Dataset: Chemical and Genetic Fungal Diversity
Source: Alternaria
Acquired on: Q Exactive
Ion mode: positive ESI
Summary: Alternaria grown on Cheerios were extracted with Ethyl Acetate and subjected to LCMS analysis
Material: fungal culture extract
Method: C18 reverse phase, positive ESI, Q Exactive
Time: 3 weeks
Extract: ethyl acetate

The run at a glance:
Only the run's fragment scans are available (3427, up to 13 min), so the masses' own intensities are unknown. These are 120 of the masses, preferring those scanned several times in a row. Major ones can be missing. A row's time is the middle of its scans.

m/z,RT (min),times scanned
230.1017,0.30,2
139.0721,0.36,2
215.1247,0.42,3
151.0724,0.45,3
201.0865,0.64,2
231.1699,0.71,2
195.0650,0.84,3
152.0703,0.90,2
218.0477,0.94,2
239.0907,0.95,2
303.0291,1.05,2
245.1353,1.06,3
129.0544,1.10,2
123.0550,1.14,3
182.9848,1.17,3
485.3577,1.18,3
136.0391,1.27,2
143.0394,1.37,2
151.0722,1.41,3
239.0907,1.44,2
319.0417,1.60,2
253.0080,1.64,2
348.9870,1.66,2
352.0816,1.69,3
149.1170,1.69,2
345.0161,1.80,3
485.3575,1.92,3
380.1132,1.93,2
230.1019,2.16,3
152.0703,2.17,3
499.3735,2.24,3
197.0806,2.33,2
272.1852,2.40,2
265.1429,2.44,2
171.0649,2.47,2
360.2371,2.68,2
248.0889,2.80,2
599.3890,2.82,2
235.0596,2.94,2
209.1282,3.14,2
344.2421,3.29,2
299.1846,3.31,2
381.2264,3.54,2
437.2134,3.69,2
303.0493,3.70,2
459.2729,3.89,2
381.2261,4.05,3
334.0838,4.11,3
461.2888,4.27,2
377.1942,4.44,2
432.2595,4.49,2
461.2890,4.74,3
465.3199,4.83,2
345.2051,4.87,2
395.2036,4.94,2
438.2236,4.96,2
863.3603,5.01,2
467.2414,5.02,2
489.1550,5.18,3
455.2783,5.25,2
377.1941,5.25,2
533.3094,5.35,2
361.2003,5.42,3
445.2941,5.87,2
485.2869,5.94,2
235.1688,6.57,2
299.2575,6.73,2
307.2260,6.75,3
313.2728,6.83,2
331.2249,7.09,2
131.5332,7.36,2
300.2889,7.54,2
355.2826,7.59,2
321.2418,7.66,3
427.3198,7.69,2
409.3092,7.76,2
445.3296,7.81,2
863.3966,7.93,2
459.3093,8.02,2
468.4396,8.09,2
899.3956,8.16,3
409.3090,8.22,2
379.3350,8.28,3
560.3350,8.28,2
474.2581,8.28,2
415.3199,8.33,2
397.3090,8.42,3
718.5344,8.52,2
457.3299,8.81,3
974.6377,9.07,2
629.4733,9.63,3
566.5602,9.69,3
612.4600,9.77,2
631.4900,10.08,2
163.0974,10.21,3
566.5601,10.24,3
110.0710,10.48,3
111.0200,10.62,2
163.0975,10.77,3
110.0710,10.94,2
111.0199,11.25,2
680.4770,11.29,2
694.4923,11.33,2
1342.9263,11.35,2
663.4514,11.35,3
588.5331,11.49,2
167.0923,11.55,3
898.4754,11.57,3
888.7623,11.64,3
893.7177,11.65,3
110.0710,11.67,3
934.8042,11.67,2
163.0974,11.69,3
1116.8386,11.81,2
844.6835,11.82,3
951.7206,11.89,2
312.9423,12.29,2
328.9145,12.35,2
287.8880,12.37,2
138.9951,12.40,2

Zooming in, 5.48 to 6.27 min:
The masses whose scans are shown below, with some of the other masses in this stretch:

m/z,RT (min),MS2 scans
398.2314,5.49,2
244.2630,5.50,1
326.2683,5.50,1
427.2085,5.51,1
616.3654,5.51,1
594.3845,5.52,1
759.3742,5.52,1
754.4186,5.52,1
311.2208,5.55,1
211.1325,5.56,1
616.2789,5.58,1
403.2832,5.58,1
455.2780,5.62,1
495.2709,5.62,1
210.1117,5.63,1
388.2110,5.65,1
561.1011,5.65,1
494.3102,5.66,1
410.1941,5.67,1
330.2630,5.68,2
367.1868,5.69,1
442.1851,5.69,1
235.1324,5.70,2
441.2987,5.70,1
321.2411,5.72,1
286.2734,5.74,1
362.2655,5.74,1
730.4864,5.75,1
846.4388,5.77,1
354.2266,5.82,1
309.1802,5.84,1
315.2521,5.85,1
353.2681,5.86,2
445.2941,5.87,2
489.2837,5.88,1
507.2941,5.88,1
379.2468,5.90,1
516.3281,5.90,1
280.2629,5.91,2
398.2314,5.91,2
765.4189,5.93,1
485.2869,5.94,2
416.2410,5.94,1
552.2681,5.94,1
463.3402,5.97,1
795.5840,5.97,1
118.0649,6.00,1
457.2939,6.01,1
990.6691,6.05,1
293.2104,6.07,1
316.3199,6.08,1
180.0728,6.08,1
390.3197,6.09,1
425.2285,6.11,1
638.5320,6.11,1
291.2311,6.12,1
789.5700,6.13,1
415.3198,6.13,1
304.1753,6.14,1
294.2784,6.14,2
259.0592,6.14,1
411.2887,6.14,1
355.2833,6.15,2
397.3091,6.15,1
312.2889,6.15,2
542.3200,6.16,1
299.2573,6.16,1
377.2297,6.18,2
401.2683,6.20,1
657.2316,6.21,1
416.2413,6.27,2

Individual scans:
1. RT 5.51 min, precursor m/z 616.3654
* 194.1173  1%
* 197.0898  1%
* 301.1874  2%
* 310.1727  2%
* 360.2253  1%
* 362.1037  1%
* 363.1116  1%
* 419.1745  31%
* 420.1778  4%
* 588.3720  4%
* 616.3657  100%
Tentative composition C30H51N5NaO7+.

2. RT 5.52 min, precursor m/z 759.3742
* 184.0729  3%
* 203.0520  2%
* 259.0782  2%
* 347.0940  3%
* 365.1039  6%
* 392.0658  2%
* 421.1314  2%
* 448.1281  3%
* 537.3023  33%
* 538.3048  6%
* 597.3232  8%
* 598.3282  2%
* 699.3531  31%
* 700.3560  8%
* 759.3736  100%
Losses from the precursor: C2H4O2 to 699.3531, C6H10O5 to 597.3232.

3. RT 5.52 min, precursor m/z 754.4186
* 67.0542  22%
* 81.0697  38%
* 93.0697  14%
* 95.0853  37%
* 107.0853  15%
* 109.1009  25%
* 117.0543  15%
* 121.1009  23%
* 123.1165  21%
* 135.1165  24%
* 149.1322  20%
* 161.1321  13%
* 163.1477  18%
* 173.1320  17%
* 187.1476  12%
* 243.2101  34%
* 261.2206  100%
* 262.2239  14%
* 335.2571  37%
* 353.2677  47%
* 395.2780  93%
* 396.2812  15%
Tentative formulas, best first: C35H64NO16+ 0.35. Low-mass fragments fit 173.1320 C13H17+, 163.1477 C12H19+, 161.1321 C12H17+, 149.1322 C11H17+, 135.1165 C10H15+, 123.1165 C9H15+, 117.0543 C5H9O3+, 109.1009 C8H13+, 107.0853 C8H11+, 95.0853 C7H11+, 93.0697 C7H9+, 81.0697 C6H9+, 67.0542 C5H7+.

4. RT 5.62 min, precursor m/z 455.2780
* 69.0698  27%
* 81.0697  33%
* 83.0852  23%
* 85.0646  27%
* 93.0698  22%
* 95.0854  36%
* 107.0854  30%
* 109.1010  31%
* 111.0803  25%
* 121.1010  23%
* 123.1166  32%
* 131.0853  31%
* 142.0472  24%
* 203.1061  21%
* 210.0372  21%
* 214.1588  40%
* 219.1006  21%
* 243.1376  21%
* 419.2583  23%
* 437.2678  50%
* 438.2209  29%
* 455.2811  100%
Losses from the precursor: H2O to 437.2678, 2 H2O to 419.2583. Low-mass fragments fit 131.0853 C10H11+, 123.1166 C9H15+, 111.0803 C7H11O+, 109.1010 C8H13+, 107.0854 C8H11+, 95.0854 C7H11+, 93.0698 C7H9+, 85.0646 C5H9O+, 83.0852 C6H11+, 81.0697 C6H9+, 69.0698 C5H9+.

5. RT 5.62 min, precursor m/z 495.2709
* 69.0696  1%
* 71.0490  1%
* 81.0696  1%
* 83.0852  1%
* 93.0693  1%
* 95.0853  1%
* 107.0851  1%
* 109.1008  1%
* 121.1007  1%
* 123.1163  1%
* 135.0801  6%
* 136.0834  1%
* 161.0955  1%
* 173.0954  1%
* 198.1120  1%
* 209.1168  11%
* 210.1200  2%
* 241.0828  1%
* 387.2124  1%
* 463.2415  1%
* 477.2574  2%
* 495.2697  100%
Tentative composition C28H40NaO6+. Another ion of the same compound would help confirm this.
Assigned peaks: m/z 495.2697 C28H40NaO6+ (precursor); m/z 387.2124 C21H32NaO5+ (C7H8O lost); m/z 241.0828 C13H14NaO3+; m/z 209.1168 C12H17O3+; m/z 173.0954 C12H13O+; m/z 161.0955 C11H13O+; m/z 135.0801 C9H11O+; m/z 123.1163 C9H15+; m/z 109.1008 C8H13+; m/z 107.0851 C8H11+; m/z 95.0853 C7H11+; m/z 93.0693 C7H9+; m/z 83.0852 C6H11+; m/z 81.0696 C6H9+; m/z 71.0490 C4H7O+; m/z 69.0696 C5H9+

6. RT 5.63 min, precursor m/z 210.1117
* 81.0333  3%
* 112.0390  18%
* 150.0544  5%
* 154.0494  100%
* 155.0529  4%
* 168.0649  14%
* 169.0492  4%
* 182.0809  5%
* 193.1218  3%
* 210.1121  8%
Ion C11H16NO3+, likely [M+H]+ of C11H15NO3; structure open.
Assigned peaks: m/z 210.1121 C11H16NO3+ (precursor); m/z 182.0809 C9H12NO3+ (C2H4 lost); m/z 168.0649 C8H10NO3+ (C3H6 lost); m/z 154.0494 C7H8NO3+ (C4H8 lost); m/z 150.0544 C8H8NO2+ (C3H8O lost); m/z 112.0390 C5H6NO2+ (C6H10O lost)

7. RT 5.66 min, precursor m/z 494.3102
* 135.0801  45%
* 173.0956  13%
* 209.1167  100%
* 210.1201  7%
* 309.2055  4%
[M+NH4]+ of C27H40O7, probably CCCCOCCOCC(O)COc1ccc(C(C)(C)c2ccc(OCC(O)CO)cc2)cc1. Class: Benzene and substituted derivatives.
Assigned peaks: m/z 209.1167 C12H17O3+ from *C(C)(C)c1ccc(OCC(O)CO)cc1; m/z 173.0956 C12H13O+; m/z 135.0801 C9H11O+
Chance of each structure for C27H40O7 [M+NH4]+: 0.78 CCCCOCCOCC(O)COc1ccc(C(C)(C)c2ccc(OCC(O)CO)cc2)cc1; 0.22 none of these

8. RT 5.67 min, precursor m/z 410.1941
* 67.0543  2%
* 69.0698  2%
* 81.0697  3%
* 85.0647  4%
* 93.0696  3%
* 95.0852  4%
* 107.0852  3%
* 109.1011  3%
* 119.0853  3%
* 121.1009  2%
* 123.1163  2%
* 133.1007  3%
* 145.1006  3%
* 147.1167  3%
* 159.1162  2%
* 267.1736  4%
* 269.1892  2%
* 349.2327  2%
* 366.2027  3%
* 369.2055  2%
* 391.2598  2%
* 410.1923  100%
Tentative composition C22H29NNaO5+. Another ion of the same compound would help confirm this.
Assigned peaks: m/z 410.1923 C22H29NNaO5+ (precursor); m/z 366.2027 C21H29NNaO3+ (CO2 lost); m/z 269.1892 C19H25O+ (C3H4NNaO4 lost); m/z 267.1736 C19H23O+ (C3H6NNaO4 lost); m/z 159.1162 C12H15+; m/z 147.1167 C11H15+; m/z 145.1006 C11H13+; m/z 133.1007 C10H13+; m/z 123.1163 C9H15+; m/z 119.0853 C9H11+; m/z 109.1011 C8H13+; m/z 107.0852 C8H11+; m/z 95.0852 C7H11+; m/z 93.0696 C7H9+; m/z 85.0647 C5H9O+; m/z 81.0697 C6H9+; m/z 69.0698 C5H9+; m/z 67.0543 C5H7+

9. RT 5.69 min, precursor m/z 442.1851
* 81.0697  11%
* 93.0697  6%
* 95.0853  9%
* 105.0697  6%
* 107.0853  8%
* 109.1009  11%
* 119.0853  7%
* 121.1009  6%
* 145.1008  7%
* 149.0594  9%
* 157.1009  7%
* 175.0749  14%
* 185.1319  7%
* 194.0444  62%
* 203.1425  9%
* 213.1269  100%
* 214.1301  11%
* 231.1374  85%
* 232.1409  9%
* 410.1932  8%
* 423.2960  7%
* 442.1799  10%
Ion C24H28NO7+, likely [M+H]+ of C24H27NO7; structure open.
Assigned peaks: m/z 442.1799 C24H28NO7+ (precursor); m/z 231.1374 C15H19O2+; m/z 213.1269 C15H17O+; m/z 203.1425 C14H19O+; m/z 194.0444 C9H8NO4+; m/z 185.1319 C14H17+; m/z 175.0749 C11H11O2+; m/z 157.1009 C12H13+; m/z 149.0594 C9H9O2+; m/z 145.1008 C11H13+; m/z 119.0853 C9H11+; m/z 109.1009 C8H13+; m/z 107.0853 C8H11+; m/z 105.0697 C8H9+; m/z 95.0853 C7H11+; m/z 93.0697 C7H9+; m/z 81.0697 C6H9+
Chance of each structure for C24H27NO7 [M+H]+: 0.33 Platensimycin, CC12CC34C=CC(=O)C(C)(CCC(=O)Nc5c(O)ccc(C(=O)O)c5O)C3C(CC1C4)O2; 0.30 CC1=C2C3OC(=O)C(C)C3CCC(C)(O)C2CC1OC(=O)C=Cc1ccc([N+](=O)[O-])cc1; 0.06 Platencin A1, C=C1CC23C=CC(=O)C(C)(CCC(=O)Nc4c(O)ccc(C(=O)O)c4O)C2CC1CC3O; 0.03 platencin A2, C=C1CC23C=CC(=O)C(C)(CCC(=O)Nc4c(O)ccc(C(=O)O)c4O)C2CC1C(O)C3; 0.28 none of these

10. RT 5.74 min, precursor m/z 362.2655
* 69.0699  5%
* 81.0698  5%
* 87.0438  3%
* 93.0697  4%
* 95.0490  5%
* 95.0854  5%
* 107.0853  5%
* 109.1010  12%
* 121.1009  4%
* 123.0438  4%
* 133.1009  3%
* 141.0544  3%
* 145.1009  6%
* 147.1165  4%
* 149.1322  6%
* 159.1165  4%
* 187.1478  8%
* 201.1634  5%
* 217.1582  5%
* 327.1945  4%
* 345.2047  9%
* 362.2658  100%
Tentative composition C20H37NNaO3+. Another ion of the same compound would help confirm this.
Assigned peaks: m/z 362.2658 C20H37NNaO3+ (precursor); m/z 187.1478 C14H19+; m/z 159.1165 C12H15+; m/z 149.1322 C11H17+; m/z 147.1165 C11H15+; m/z 145.1009 C11H13+; m/z 141.0544 C7H9O3+; m/z 133.1009 C10H13+; m/z 123.0438 C7H7O2+; m/z 109.1010 C8H13+; m/z 107.0853 C8H11+; m/z 95.0854 C7H11+; m/z 95.0490 C6H7O+; m/z 93.0697 C7H9+; m/z 87.0438 C4H7O2+; m/z 81.0698 C6H9+; m/z 69.0699 C5H9+

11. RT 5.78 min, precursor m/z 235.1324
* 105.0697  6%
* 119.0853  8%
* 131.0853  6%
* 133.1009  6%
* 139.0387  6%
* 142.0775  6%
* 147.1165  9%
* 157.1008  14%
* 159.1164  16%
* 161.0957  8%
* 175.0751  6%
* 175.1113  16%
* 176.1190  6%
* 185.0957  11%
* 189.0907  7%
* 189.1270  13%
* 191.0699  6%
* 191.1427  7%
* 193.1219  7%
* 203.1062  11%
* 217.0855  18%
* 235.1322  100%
Ion C14H19O3+, likely [M+H]+ of C14H18O3; structure open. Class: Pyrans.
Assigned peaks: m/z 235.1322 C14H19O3+ (precursor); m/z 203.1062 C13H15O2+ (CH4O lost); m/z 193.1219 C12H17O2+ (C2H2O lost); m/z 191.1427 C13H19O+ (CO2 lost); m/z 191.0699 C11H11O3+ (C3H8 lost); m/z 189.1270 C13H17O+ (CH2O2 lost); m/z 189.0907 C12H13O2+ (C2H6O lost); m/z 185.0957 C13H13O+; m/z 176.1190 C12H16O+•; m/z 175.1113 C12H15O+ (C2H4O2 lost); m/z 175.0751 C11H11O2+ (C3H8O lost); m/z 161.0957 C11H13O+ (C3H6O2 lost); m/z 159.1164 C12H15+ (C2H4O3 lost); m/z 157.1008 C12H13+ (C2H6O3 lost); m/z 147.1165 C11H15+ (C3H4O3 lost); m/z 142.0775 C11H10+•; m/z 139.0387 C7H7O3+ (C7H12 lost); m/z 133.1009 C10H13+ (C4H6O3 lost); m/z 131.0853 C10H11+ (C4H8O3 lost); m/z 119.0853 C9H11+ (C5H8O3 lost); m/z 105.0697 C8H9+ (C6H10O3 lost)
Chance of each structure for C14H18O3 [M+H]+: 0.28 Phomenin B, CC=C(C)C=C(C)c1cc(OC)c(C)c(=O)o1; 0.14 CC=C(C)C=C(C)c1oc(=O)cc(OC)c1C; 0.04 CCC=C(C)C=Cc1cc(OC)c(C)c(=O)o1; 0.54 none of these

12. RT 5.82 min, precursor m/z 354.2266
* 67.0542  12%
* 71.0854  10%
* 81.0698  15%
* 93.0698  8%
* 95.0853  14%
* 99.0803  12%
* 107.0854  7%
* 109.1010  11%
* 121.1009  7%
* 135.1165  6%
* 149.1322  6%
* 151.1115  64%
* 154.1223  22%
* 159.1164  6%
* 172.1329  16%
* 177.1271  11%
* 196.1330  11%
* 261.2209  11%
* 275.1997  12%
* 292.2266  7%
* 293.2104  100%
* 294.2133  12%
Tentative composition C19H32NO5+.
Assigned peaks: m/z 293.2104 C18H29O3+ (CH3NO2 lost); m/z 292.2266 C18H30NO2+ (CH2O3 lost); m/z 275.1997 C18H27O2+ (CH5NO3 lost); m/z 261.2209 C18H29O+ (CH3NO4 lost); m/z 196.1330 C11H18NO2+ (C8H14O3 lost); m/z 177.1271 C12H17O+ (C7H15NO4 lost); m/z 172.1329 C9H18NO2+ (C10H14O3 lost); m/z 159.1164 C12H15+ (C7H17NO5 lost); m/z 154.1223 C9H16NO+; m/z 151.1115 C10H15O+; m/z 149.1322 C11H17+; m/z 135.1165 C10H15+; m/z 109.1010 C8H13+; m/z 107.0854 C8H11+; m/z 99.0803 C6H11O+; m/z 95.0853 C7H11+; m/z 93.0698 C7H9+; m/z 81.0698 C6H9+; m/z 71.0854 C5H11+; m/z 67.0542 C5H7+

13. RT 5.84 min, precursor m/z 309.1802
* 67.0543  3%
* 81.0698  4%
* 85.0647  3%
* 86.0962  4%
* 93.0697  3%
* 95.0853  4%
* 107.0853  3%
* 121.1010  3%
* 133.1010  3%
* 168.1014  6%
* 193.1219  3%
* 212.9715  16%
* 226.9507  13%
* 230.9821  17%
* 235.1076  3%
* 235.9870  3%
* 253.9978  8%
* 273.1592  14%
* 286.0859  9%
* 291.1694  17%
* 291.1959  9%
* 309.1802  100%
Tentative composition C16H25N2O4+.
Assigned peaks: m/z 309.1802 C16H25N2O4+ (precursor); m/z 291.1694 C16H23N2O3+ (H2O lost); m/z 273.1592 C16H21N2O2+ (2 H2O lost); m/z 235.1076 C12H15N2O3+ (C4H10O lost); m/z 193.1219 C12H17O2+ (C4H8N2O2 lost); m/z 168.1014 C9H14NO2+ (C7H11NO2 lost); m/z 133.1010 C10H13+ (C6H12N2O4 lost); m/z 107.0853 C8H11+; m/z 95.0853 C7H11+; m/z 93.0697 C7H9+; m/z 86.0962 C5H12N+; m/z 85.0647 C5H9O+; m/z 81.0698 C6H9+; m/z 67.0543 C5H7+

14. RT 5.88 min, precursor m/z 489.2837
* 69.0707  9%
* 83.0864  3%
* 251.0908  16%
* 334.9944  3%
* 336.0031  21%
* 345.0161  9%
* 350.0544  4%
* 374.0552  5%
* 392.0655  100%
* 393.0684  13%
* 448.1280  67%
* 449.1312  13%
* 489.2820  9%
Composition C28H41O7+; not identified further. A better scan would help confirm this. Much of the strong signal is not assigned to this ion.

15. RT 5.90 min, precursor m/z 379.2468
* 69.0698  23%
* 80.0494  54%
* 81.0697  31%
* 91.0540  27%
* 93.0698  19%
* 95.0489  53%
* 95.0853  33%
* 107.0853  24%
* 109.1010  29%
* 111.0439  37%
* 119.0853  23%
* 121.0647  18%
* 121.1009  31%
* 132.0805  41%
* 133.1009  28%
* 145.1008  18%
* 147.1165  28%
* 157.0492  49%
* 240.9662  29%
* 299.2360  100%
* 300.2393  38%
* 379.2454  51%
Ion C22H35O5+, likely [M+H]+ of C22H34O5; structure open.
Assigned peaks: m/z 379.2454 C22H35O5+ (precursor); m/z 299.2360 C21H31O+ (CH4O4 lost); m/z 157.0492 C7H9O4+; m/z 147.1165 C11H15+; m/z 145.1008 C11H13+; m/z 133.1009 C10H13+; m/z 121.0647 C8H9O+; m/z 119.0853 C9H11+; m/z 111.0439 C6H7O2+; m/z 109.1010 C8H13+; m/z 107.0853 C8H11+; m/z 95.0853 C7H11+; m/z 95.0489 C6H7O+; m/z 93.0698 C7H9+; m/z 91.0540 C7H7+; m/z 81.0697 C6H9+; m/z 69.0698 C5H9+

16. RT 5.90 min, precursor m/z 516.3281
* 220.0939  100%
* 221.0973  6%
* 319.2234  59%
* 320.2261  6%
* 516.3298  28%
Ion C28H47NNaO6+, likely [M+Na]+ of C28H47NO6; structure open.
Assigned peaks: m/z 516.3298 C28H47NNaO6+ (precursor); m/z 319.2234 C18H32NaO3+ (C10H15NO3 lost); m/z 220.0939 C10H15NNaO3+

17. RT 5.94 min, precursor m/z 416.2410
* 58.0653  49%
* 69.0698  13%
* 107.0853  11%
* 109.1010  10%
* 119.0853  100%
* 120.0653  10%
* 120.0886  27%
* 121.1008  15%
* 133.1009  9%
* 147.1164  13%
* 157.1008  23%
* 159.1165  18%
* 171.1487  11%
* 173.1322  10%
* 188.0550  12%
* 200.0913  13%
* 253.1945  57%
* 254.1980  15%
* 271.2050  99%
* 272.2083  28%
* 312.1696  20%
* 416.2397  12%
Ion C24H34NO5+, likely [M+H]+ of C24H33NO5; structure open. A better scan would help confirm this.
Assigned peaks: m/z 416.2397 C24H34NO5+ (precursor); m/z 271.2050 C19H27O+ (C5H7NO4 lost); m/z 253.1945 C19H25+ (C5H9NO5 lost); m/z 200.0913 C9H14NO4+; m/z 188.0550 C7H10NO5+; m/z 173.1322 C13H17+; m/z 159.1165 C12H15+; m/z 157.1008 C12H13+; m/z 147.1164 C11H15+; m/z 133.1009 C10H13+; m/z 120.0653 C4H10NO3+; m/z 119.0853 C9H11+; m/z 109.1010 C8H13+; m/z 107.0853 C8H11+; m/z 69.0698 C5H9+; m/z 58.0653 C3H8N+

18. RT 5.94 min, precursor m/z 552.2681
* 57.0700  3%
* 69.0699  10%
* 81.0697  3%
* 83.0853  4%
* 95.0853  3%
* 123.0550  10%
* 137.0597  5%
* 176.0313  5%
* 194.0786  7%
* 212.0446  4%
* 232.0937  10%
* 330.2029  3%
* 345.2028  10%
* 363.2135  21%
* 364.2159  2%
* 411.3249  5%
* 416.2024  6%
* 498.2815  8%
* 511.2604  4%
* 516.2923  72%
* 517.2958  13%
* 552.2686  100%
Losses from the precursor: HCl to 516.2923. Low-mass fragments fit 137.0597 C8H9O2+, 123.0550 C6H7N2O+, 69.0699 C5H9+.

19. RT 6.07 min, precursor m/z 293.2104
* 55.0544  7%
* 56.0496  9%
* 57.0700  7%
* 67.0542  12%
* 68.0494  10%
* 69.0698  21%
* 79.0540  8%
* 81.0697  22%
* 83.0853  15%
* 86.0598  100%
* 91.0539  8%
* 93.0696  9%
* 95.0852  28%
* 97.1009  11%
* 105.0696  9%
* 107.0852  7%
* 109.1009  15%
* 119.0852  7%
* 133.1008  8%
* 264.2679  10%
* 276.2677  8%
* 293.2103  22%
Composition C18H29O3+; not identified further.
Assigned peaks: m/z 293.2103 C18H29O3+ (precursor); m/z 133.1008 C10H13+ (C8H16O3 lost); m/z 119.0852 C9H11+ (C9H18O3 lost); m/z 109.1009 C8H13+ (C10H16O3 lost); m/z 107.0852 C8H11+ (C10H18O3 lost); m/z 105.0696 C8H9+ (C10H20O3 lost); m/z 97.1009 C7H13+ (C11H16O3 lost); m/z 95.0852 C7H11+ (C11H18O3 lost); m/z 93.0696 C7H9+; m/z 91.0539 C7H7+; m/z 83.0853 C6H11+; m/z 81.0697 C6H9+; m/z 79.0540 C6H7+; m/z 69.0698 C5H9+; m/z 67.0542 C5H7+; m/z 57.0700 C4H9+; m/z 55.0544 C4H7+

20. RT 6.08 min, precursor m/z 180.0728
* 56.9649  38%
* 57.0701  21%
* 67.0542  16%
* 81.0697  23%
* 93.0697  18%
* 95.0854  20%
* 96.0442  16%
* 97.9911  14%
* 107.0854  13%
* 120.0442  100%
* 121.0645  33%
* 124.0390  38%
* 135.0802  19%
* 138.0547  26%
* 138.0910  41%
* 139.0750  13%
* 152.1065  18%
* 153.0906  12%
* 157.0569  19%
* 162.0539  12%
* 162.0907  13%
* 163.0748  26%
Low-mass fragments fit 107.0854 C8H11+, 96.0442 C5H6NO+, 57.0701 C4H9+.

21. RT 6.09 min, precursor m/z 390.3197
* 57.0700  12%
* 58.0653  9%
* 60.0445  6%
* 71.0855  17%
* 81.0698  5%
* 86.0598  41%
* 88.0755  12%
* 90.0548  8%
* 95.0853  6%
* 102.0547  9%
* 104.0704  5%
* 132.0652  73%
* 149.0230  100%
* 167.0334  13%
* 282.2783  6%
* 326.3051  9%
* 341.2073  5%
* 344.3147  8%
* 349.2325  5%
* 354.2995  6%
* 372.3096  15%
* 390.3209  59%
Ion C21H44NO5+, likely [M+H]+ of C21H43NO5; structure open.
Assigned peaks: m/z 390.3209 C21H44NO5+ (precursor); m/z 372.3096 C21H42NO4+ (H2O lost); m/z 354.2995 C21H40NO3+ (2 H2O lost); m/z 344.3147 C20H42NO3+ (CH2O2 lost); m/z 326.3051 C20H40NO2+ (CH2O2 + H2O lost); m/z 282.2783 C18H36NO+ (C3H8O4 lost); m/z 132.0652 C5H10NO3+; m/z 104.0704 C4H10NO2+; m/z 102.0547 C4H8NO2+; m/z 95.0853 C7H11+; m/z 90.0548 C3H8NO2+; m/z 88.0755 C4H10NO+; m/z 86.0598 C4H8NO+; m/z 81.0698 C6H9+; m/z 71.0855 C5H11+; m/z 60.0445 C2H6NO+; m/z 58.0653 C3H8N+; m/z 57.0700 C4H9+

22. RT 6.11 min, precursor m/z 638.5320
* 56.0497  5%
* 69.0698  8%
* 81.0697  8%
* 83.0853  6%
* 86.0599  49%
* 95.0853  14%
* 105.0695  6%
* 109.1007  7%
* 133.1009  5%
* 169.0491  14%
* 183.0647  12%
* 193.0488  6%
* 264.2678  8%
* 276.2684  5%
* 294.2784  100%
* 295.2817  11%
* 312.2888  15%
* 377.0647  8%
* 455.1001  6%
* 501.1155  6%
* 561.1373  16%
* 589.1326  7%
Tentative composition C38H72NO6+.
Assigned peaks: m/z 312.2888 C19H38NO2+; m/z 294.2784 C19H36NO+; m/z 276.2684 C19H34N+; m/z 264.2678 C18H34N+; m/z 193.0488 C10H9O4+; m/z 183.0647 C9H11O4+; m/z 169.0491 C8H9O4+; m/z 133.1009 C10H13+; m/z 109.1007 C8H13+; m/z 105.0695 C8H9+; m/z 95.0853 C7H11+; m/z 86.0599 C4H8NO+; m/z 83.0853 C6H11+; m/z 81.0697 C6H9+; m/z 69.0698 C5H9+; m/z 56.0497 C3H6N+

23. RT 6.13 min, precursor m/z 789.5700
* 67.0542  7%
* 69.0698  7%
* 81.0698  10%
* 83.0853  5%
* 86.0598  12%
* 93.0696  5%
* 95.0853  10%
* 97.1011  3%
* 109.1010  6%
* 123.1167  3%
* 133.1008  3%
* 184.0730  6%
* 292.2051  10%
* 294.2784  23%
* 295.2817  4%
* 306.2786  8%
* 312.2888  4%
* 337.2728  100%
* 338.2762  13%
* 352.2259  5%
Low-mass fragments fit 109.1010 C8H13+, 95.0853 C7H11+, 93.0696 C7H9+, 86.0598 C4H8NO+, 83.0853 C6H11+, 81.0698 C6H9+, 69.0698 C5H9+, 67.0542 C5H7+.

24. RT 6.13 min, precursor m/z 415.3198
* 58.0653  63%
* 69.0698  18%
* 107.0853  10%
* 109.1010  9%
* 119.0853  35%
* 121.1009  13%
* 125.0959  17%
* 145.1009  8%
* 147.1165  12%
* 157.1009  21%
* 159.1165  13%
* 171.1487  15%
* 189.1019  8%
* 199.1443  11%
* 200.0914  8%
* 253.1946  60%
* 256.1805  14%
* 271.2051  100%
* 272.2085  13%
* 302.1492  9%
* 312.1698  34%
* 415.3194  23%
[M+H]+ of C27H42O3; probably diosgenin, CC1CCC2(OC1)OC1CC3C4CC=C5CC(O)CCC5(C)C4CCC3(C)C1C2C or a near isomer.
Assigned peaks: m/z 415.3194 C27H43O3+ (precursor); m/z 271.2051 C19H27O+ (C8H16O2 lost); m/z 253.1946 C19H25+ (C8H18O3 lost); m/z 159.1165 C12H15+; m/z 157.1009 C12H13+; m/z 147.1165 C11H15+; m/z 145.1009 C11H13+; m/z 125.0959 C8H13O+; m/z 119.0853 C9H11+; m/z 109.1010 C8H13+; m/z 107.0853 C8H11+; m/z 69.0698 C5H9+
Chance of each structure for C27H42O3 [M+H]+: 0.22 diosgenin, CC1CCC2(OC1)OC1CC3C4CC=C5CC(O)CCC5(C)C4CCC3(C)C1C2C; 0.07 CC1CCC2(OC1)OC1CC3C4CC(O)C5CC=CCC5(C)C4CCC3(C)C1C2C; 0.04 Pseudodiosgenin, CC1=C(CCC(C)CO)OC2CC3C4CC=C5CC(O)CCC5(C)C4CCC3(C)C12; 0.67 none of these

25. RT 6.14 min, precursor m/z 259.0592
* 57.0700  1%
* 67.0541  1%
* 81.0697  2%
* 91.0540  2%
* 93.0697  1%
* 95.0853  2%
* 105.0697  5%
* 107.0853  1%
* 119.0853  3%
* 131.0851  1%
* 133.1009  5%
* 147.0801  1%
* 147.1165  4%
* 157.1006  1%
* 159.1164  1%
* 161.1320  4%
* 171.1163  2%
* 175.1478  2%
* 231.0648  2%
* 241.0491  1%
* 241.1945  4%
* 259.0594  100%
Composition C14H11O5+; not identified further. Another ion of the same compound would help confirm this.

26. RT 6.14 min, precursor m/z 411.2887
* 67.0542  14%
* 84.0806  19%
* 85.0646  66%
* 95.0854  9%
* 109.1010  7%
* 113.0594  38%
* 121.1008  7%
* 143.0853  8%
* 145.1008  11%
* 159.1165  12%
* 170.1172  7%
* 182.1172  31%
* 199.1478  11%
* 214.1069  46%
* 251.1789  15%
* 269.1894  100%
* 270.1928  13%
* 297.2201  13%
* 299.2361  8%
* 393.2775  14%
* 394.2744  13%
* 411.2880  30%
Losses from the precursor: H2O to 393.2775. Low-mass fragments fit 170.1172 C9H16NO2+, 159.1165 C12H15+, 145.1008 C11H13+, 143.0853 C11H11+, 113.0594 C6H9O2+, 109.1010 C8H13+, 95.0854 C7H11+, 85.0646 C5H9O+, 84.0806 C5H10N+, 67.0542 C5H7+.

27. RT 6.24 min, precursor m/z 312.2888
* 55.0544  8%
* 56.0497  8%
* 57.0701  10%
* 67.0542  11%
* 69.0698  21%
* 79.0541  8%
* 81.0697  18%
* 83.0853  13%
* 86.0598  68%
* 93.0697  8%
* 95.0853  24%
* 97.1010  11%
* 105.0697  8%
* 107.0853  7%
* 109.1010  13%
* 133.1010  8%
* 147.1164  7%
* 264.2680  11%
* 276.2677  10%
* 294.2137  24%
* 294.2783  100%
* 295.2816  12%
Tentatively the lipid SPB 19:2;O2 (C19H37NO2, [M+H]+).
Assigned peaks: m/z 294.2783 C19H36NO+ (H2O lost); m/z 276.2677 C19H34N+ (2 H2O lost); m/z 264.2680 C18H34N+ (CH4O2 lost); m/z 147.1164 C11H15+; m/z 133.1010 C10H13+; m/z 109.1010 C8H13+; m/z 107.0853 C8H11+; m/z 105.0697 C8H9+; m/z 97.1010 C7H13+; m/z 95.0853 C7H11+; m/z 93.0697 C7H9+; m/z 86.0598 C4H8NO+; m/z 83.0853 C6H11+; m/z 81.0697 C6H9+; m/z 79.0541 C6H7+; m/z 69.0698 C5H9+; m/z 67.0542 C5H7+; m/z 57.0701 C4H9+; m/z 56.0497 C3H6N+; m/z 55.0544 C4H7+

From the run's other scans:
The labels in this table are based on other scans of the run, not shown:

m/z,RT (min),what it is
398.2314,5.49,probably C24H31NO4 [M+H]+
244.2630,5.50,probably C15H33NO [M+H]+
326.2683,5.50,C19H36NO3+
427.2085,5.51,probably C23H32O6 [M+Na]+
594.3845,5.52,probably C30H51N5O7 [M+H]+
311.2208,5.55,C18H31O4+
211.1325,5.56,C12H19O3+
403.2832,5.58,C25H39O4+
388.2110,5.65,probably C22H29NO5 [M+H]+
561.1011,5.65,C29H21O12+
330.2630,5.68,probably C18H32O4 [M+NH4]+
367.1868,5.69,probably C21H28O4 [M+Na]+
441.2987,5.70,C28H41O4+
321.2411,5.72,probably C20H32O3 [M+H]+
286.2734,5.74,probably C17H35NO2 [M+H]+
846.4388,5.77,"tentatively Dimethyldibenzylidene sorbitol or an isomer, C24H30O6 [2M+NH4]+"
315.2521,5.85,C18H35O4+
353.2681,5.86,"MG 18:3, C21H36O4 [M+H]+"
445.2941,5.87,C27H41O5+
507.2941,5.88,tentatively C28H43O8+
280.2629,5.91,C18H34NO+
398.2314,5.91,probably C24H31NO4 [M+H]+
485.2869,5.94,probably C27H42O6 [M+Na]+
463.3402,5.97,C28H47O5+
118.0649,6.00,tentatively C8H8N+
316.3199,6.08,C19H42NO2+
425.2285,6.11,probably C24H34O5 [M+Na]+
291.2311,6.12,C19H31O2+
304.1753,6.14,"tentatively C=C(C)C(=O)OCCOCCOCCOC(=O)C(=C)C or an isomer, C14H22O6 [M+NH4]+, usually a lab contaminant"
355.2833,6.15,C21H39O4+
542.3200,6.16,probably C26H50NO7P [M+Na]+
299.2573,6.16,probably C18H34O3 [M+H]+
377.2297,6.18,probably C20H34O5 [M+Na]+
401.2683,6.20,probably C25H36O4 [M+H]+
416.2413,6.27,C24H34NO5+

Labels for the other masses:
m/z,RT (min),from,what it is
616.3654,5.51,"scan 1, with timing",probably [M+Na]+ of the molecule that gives 594.3845 (C30H51N5O7)
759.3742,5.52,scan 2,unlabelled
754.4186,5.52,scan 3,unlabelled
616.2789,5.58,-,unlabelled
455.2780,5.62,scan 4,unlabelled
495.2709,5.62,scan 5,tentatively C28H40NaO6+
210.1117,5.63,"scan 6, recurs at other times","probably C11H15NO3 [M+H]+ (perhaps background, or a peak's tail)"
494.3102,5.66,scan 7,"likely CCCCOCCOCC(O)COc1ccc(C(C)(C)c2ccc(OCC(O)CO)cc2)cc1, C27H40O7 [M+NH4]+, usually a lab contaminant"
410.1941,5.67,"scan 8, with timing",probably [M+Na]+ of the molecule that gives 388.2110 (C22H29NO5)
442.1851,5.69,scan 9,probably C24H27NO7 [M+H]+
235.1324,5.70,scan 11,probably C14H18O3 [M+H]+
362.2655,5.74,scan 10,tentatively C20H37NNaO3+
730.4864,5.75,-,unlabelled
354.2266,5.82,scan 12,tentatively C19H32NO5+
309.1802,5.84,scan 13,tentatively C16H25N2O4+
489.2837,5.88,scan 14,probably C28H41O7+ (the spectrum may be mixed)
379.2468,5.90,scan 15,probably C22H34O5 [M+H]+
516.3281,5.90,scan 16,probably C28H47NO6 [M+Na]+
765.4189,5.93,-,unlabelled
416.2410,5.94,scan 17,probably C24H33NO5 [M+H]+
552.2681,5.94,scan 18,unlabelled
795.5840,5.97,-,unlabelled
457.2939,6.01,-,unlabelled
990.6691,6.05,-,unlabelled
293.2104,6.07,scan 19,C18H29O3+
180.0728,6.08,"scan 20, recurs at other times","unlabelled (perhaps background, or a peak's tail)"
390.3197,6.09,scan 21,probably C21H43NO5 [M+H]+
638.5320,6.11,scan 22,tentatively C38H72NO6+
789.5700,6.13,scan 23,unlabelled
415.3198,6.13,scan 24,"likely diosgenin or an isomer, C27H42O3 [M+H]+"
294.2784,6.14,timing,probably [M+H-H2O]+ of the molecule that gives 312.2889 (tentatively SPB 19:2;O2)
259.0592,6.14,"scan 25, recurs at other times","probably C14H11O5+ (perhaps background, or a peak's tail)"
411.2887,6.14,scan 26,unlabelled
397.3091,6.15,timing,probably [M+H-H2O]+ of the molecule that gives 415.3198 (likely diosgenin or an isomer)
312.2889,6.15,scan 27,"tentatively SPB 19:2;O2, C19H37NO2 [M+H]+"
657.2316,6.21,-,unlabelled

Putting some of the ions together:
- At 5.52 min, 2 masses probably come from one molecule, C30H51N5O7: 594.3845 [M+H]+ and 616.3654 [M+Na]+.
- At 5.65 min, 2 masses probably come from one molecule, C22H29NO5: 388.2110 [M+H]+ and 410.1941 [M+Na]+.
- At 6.13 min, 2 masses probably come from one molecule, likely diosgenin or an isomer (C27H42O3): 415.3198 [M+H]+ and 397.3091 [M+H-H2O]+.
- At 6.15 min, 2 masses probably come from one molecule, tentatively SPB 19:2;O2 (C19H37NO2): 312.2889 [M+H]+ and 294.2784 [M+H-H2O]+.